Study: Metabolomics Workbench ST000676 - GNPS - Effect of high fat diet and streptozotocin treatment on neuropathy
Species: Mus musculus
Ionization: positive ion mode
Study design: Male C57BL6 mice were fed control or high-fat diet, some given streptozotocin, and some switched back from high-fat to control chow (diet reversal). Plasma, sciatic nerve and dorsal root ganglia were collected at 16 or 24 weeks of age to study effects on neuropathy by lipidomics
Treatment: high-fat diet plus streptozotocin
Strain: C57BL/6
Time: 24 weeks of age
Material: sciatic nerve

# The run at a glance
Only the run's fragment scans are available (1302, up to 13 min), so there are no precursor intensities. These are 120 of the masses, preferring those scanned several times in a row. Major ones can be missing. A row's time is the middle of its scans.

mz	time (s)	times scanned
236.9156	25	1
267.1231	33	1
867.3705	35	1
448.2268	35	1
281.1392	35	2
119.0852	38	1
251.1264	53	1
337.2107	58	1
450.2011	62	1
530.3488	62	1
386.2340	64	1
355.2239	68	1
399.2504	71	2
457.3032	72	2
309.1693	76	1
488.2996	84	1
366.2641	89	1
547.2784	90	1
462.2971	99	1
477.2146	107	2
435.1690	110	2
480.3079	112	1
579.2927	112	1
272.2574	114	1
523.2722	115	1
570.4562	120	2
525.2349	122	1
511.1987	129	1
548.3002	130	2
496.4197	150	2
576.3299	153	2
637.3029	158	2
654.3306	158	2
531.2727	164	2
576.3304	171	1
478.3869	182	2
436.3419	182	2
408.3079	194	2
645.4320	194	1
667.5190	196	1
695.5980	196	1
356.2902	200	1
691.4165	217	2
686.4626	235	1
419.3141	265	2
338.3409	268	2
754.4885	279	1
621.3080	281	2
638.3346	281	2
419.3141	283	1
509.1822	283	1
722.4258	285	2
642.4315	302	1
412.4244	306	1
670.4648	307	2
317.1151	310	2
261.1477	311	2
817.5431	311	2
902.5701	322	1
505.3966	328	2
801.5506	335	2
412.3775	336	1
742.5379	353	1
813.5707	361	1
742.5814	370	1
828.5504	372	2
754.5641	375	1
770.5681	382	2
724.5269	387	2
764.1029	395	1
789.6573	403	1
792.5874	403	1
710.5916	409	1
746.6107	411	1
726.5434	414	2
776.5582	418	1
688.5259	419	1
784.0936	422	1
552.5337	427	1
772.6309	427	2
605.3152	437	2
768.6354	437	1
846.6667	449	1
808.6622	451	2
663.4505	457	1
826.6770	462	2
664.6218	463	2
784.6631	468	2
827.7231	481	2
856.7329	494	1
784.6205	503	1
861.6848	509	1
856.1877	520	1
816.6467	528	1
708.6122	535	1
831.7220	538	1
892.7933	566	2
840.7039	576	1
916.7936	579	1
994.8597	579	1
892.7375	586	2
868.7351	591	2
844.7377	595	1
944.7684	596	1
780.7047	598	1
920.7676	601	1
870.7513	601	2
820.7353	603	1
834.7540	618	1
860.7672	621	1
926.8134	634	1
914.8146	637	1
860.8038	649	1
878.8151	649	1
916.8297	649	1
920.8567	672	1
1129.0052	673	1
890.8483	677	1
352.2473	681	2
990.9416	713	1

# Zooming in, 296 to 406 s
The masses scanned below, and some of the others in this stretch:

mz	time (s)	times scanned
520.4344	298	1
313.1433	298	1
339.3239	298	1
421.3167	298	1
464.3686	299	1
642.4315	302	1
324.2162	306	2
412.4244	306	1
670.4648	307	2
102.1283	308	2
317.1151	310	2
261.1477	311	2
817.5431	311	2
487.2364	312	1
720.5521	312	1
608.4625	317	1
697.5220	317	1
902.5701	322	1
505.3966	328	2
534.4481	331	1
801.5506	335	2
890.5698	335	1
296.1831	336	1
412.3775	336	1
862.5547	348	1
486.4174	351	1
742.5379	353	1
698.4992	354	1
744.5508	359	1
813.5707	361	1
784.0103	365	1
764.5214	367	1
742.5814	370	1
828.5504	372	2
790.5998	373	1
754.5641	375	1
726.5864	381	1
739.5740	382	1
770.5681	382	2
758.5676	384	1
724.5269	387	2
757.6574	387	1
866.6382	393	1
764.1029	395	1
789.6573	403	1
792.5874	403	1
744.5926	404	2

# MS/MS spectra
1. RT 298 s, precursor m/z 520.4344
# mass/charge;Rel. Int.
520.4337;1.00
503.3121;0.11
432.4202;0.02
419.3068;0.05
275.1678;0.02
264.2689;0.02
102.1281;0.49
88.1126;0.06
Candidate ion formulas, none certain: C32H58NO4+, score 0.47. Fragments with one fitting formula: 102.1281 C6H16N+, 88.1126 C5H14N+.

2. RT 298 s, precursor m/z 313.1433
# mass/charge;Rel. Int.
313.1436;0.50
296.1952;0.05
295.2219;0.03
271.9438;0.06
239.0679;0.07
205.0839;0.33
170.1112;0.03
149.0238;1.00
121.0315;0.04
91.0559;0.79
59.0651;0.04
Ion formula C19H21O4+; adduct and structure open. This scan alone may not settle the call.

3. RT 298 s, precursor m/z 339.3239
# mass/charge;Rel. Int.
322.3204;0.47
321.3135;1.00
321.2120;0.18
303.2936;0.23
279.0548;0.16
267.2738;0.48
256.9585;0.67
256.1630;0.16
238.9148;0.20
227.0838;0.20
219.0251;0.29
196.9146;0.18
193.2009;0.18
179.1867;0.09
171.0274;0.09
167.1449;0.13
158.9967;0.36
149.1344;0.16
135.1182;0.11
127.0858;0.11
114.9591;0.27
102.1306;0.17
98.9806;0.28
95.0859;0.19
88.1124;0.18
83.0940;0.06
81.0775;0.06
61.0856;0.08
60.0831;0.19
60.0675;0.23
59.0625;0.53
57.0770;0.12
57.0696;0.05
Ion formula probably C22H43O2+.

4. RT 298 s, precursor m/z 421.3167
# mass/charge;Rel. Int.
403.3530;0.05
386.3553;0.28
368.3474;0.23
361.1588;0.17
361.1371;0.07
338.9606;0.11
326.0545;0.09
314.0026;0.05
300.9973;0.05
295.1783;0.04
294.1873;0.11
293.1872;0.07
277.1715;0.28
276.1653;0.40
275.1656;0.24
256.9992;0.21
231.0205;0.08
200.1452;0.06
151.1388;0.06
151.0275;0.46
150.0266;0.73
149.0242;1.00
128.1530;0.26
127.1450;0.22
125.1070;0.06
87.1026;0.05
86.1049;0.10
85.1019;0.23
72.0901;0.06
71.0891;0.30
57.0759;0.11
Fragments with one fitting formula: 125.1070 C7H13N2+, 85.1019 C6H13+.

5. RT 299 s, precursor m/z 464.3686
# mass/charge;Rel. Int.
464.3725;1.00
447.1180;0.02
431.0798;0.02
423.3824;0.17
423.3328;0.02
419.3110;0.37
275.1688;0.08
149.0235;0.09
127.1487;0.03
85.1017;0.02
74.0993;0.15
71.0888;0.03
Ion formula probably C28H50NO4+. This scan alone may not settle the call.

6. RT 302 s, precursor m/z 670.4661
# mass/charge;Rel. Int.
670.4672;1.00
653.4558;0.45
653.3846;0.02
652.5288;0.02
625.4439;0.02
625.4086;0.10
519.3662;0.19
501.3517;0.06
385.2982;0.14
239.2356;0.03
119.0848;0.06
Precursor loses C2H7N to 625.4086. Fragments with one fitting formula: 119.0848 C9H11+.

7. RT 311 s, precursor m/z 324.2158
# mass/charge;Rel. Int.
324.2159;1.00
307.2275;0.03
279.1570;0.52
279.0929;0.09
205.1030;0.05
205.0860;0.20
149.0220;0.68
Ion formula C18H30NO4+; adduct and structure open. This scan alone may not settle the call.

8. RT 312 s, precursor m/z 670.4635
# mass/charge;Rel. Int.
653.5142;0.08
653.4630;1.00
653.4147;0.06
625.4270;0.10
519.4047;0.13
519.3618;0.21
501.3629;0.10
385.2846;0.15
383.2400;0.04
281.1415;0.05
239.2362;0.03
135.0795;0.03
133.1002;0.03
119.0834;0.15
Ion formula probably C40H64NO7+. This scan alone may not settle the call. Confidence 0.74.
Assigned peaks: 519.4047 = C32H55O5+ (C8H9NO2 lost); 653.4630 = C40H63NO6+•

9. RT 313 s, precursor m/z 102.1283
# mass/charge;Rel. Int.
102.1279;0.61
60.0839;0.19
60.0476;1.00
Ion formula probably C6H16N+.

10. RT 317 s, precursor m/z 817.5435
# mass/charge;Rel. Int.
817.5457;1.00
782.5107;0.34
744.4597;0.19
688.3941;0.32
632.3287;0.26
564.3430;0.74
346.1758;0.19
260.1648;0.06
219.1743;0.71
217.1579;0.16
Likely formula C48H69N3O7 ([M+NH4]+, ion C48H73N4O7+). Confidence 0.74. Class: Benzene and substituted derivatives.
Possible structures for C48H69N3O7 [M+NH4]+ (probability): CC(C)(C)c1cc(Cn2c(=O)n(Cc3cc(C(C)(C)C)c(O)c(C(C)(C)C)c3)c(=O)n(C(O)c3cc(C(C)(C)C)c(O)c(C(C)(C)C)c3)c2=O)cc(C(C)(C)C)c1O (in silico): 12%; CC(C)(C)c1cc(Cn2c(=O)n(Cc3cc(C(C)(C)C)c(O)c(C(C)(C)C)c3)c(=O)n(Cc3cc(C(C)(C)C)c(O)c(C(C)(C)CO)c3)c2=O)cc(C(C)(C)C)c1O (in silico): 4%; not listed: 84%
Assigned peaks: 217.1579 = C15H21O+; 219.1743 = C15H23O+; 260.1648 = C16H22NO2+; 346.1758 = C18H24N3O4+; 564.3430 = C33H46N3O5+; 688.3941 = C40H54N3O7+ (C8H19N lost); 744.4597 = C44H62N3O7+ (C4H11N lost); 782.5107 = C48H68N3O6+ (H2O + NH3 lost); 817.5457 = C48H73N4O7+ precursor

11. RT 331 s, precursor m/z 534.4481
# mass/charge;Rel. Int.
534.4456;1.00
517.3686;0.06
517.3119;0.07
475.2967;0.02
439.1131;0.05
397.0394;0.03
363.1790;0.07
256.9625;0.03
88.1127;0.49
Candidate ion formulas, none certain: C33H60NO4+, score 0.10. Fragments with one fitting formula: 88.1127 C5H14N+.

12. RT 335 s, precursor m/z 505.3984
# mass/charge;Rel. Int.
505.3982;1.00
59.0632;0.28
Ion formula probably C30H53N2O4+. This ion alone may not settle the call.

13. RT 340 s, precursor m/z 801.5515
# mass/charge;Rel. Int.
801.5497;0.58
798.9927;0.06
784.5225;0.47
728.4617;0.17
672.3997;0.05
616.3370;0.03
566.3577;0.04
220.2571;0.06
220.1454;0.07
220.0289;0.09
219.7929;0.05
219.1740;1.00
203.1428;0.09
[M+NH4]+ of C48H69N3O6; best candidate, uncertain: Irganox 3114, CC(C)(C)c1cc(Cn2c(=O)n(Cc3cc(C(C)(C)C)c(O)c(C(C)(C)C)c3)c(=O)n(Cc3cc(C(C)(C)C)c(O)c(C(C)(C)C)c3)c2=O)cc(C(C)(C)C)c1O. Confidence 0.66. Class: Benzene and substituted derivatives.
Possible structures for C48H69N3O6 [M+NH4]+ (probability): Irganox 3114, CC(C)(C)c1cc(Cn2c(=O)n(Cc3cc(C(C)(C)C)c(O)c(C(C)(C)C)c3)c(=O)n(Cc3cc(C(C)(C)C)c(O)c(C(C)(C)C)c3)c2=O)cc(C(C)(C)C)c1O: 66%; not listed: 34%
Assigned peaks: 203.1428 = C14H19O+; 219.1740 = C15H23O+; 220.1454 = C12H18N3O+; 566.3577 = C33H48N3O5+; 672.3997 = C40H54N3O6+ (C8H19N lost); 728.4617 = C44H62N3O6+ (C4H11N lost); 784.5225 = C48H70N3O6+ (NH3 lost); 801.5497 = C48H73N4O6+ precursor

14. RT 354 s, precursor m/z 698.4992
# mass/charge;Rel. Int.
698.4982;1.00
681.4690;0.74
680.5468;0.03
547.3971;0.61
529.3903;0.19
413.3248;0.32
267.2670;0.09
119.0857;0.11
Ion formula probably C42H68NO7+. Confidence 0.64.
Possible structures for C42H64O7 [M+NH4]+ (probability): CCCCCCCCCCCCCCCCCC(=O)OCC(O)C1OC(c2ccc(C)c(C)c2)OC2COC(c3ccc(C)c(C)c3)OC21: 23%; not listed: 77%
Assigned peaks: 119.0857 = C9H11+; 267.2670 = C18H35O+; 413.3248 = C24H45O5+; 529.3903 = C33H53O5+ (C9H15NO2 lost); 547.3971 = C33H55O6+ (C9H13NO lost); 681.4690 = C42H65O7+ (NH3 lost); 698.4982 = C42H68NO7+ precursor

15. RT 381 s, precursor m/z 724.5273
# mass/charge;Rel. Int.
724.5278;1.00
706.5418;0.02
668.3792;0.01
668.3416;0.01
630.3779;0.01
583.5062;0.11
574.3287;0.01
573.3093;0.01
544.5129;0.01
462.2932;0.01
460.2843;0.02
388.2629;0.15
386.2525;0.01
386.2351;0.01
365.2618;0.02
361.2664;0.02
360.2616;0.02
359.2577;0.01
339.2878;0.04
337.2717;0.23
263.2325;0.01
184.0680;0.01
Probably PE O-36:5, C41H74NO7P, as [M+H]+. Confidence 0.71.
Assigned peaks: 337.2717 = C21H37O3+; 339.2878 = C21H39O3+; 460.2843 = C23H43NO6P+; 583.5062 = C39H67O3+ (C2H8NO4P lost); 724.5278 = C41H75NO7P+ precursor

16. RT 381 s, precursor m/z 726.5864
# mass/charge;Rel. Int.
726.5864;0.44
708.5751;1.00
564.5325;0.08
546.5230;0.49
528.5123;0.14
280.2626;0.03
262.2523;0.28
A weak lead: HexCer 36:2;O2, C42H79NO8, [M+H]+. Confidence 0.63.
Assigned peaks: 262.2523 = C18H32N+; 528.5123 = C36H66NO+ (C6H14O7 lost); 546.5230 = C36H68NO2+ (C6H12O6 lost); 564.5325 = C36H70NO3+ (C6H10O5 lost); 708.5751 = C42H78NO7+ (H2O lost); 726.5864 = C42H80NO8+ precursor

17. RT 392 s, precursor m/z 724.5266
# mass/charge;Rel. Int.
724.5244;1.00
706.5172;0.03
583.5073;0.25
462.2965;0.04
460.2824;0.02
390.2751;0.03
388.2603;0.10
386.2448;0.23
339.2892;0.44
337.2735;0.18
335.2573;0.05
A weak lead: PE O-36:5, C41H74NO7P, [M+H]+. Confidence 0.64.
Assigned peaks: 335.2573 = C21H35O3+; 337.2735 = C21H37O3+; 339.2892 = C21H39O3+; 386.2448 = C20H37NO4P+; 388.2603 = C20H39NO4P+; 390.2751 = C20H41NO4P+; 460.2824 = C23H43NO6P+; 462.2965 = C23H45NO6P+; 583.5073 = C39H67O3+ (C2H8NO4P lost); 706.5172 = C41H73NO6P+ (H2O lost); 724.5244 = C41H75NO7P+ precursor

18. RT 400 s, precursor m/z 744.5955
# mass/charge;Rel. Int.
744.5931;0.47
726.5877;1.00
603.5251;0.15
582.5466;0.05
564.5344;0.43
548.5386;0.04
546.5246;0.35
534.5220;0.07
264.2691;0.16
A weak lead: HexCer 36:1;O3, C42H81NO9, [M+H]+. Confidence 0.54.
Assigned peaks: 264.2691 = C18H34N+; 534.5220 = C35H68NO2+; 546.5246 = C36H68NO2+ (C6H14O7 lost); 548.5386 = C36H70NO2+ (C6H12O7 lost); 564.5344 = C36H70NO3+ (C6H12O6 lost); 582.5466 = C36H72NO4+ (C6H10O5 lost); 726.5877 = C42H80NO8+ (H2O lost); 744.5931 = C42H82NO9+ precursor

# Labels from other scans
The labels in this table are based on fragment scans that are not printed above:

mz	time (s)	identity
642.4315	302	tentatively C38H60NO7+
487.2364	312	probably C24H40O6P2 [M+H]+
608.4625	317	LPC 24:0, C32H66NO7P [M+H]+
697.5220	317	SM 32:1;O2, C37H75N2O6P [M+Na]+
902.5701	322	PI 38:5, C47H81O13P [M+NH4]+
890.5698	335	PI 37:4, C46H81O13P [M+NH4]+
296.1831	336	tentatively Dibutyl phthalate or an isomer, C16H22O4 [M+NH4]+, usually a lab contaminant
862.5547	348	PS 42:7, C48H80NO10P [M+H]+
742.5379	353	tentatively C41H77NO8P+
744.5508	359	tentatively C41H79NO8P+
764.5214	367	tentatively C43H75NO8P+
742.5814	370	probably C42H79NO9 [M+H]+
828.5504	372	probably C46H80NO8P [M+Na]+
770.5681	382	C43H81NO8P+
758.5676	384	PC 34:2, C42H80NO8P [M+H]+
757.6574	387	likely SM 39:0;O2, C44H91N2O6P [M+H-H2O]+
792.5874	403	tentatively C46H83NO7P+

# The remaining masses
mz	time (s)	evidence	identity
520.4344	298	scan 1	unknown
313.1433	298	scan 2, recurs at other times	probably C19H21O4+ (perhaps background, or a peak's tail)
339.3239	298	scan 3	tentatively C22H43O2+
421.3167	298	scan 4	unknown
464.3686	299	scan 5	tentatively C28H50NO4+
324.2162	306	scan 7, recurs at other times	probably C18H30NO4+ (perhaps background, or a peak's tail)
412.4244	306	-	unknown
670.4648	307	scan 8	tentatively C40H64NO7+
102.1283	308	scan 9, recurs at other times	tentatively C6H16N+ (perhaps background, or a peak's tail)
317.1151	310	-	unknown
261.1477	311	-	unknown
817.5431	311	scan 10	probably C48H69N3O7 [M+NH4]+
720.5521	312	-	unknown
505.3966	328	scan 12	tentatively C30H53N2O4+
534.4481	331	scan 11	unknown
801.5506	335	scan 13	tentatively Irganox 3114, C48H69N3O6 [M+NH4]+, usually a lab contaminant
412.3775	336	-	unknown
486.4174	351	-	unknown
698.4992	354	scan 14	tentatively C42H68NO7+
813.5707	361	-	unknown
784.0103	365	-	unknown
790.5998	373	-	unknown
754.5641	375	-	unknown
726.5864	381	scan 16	tentatively HexCer 36:2;O2, C42H79NO8 [M+H]+
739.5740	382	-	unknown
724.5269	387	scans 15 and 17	likely PE O-36:5, C41H74NO7P [M+H]+
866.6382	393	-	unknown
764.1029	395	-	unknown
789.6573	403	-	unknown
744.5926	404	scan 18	tentatively HexCer 36:1;O3, C42H81NO9 [M+H]+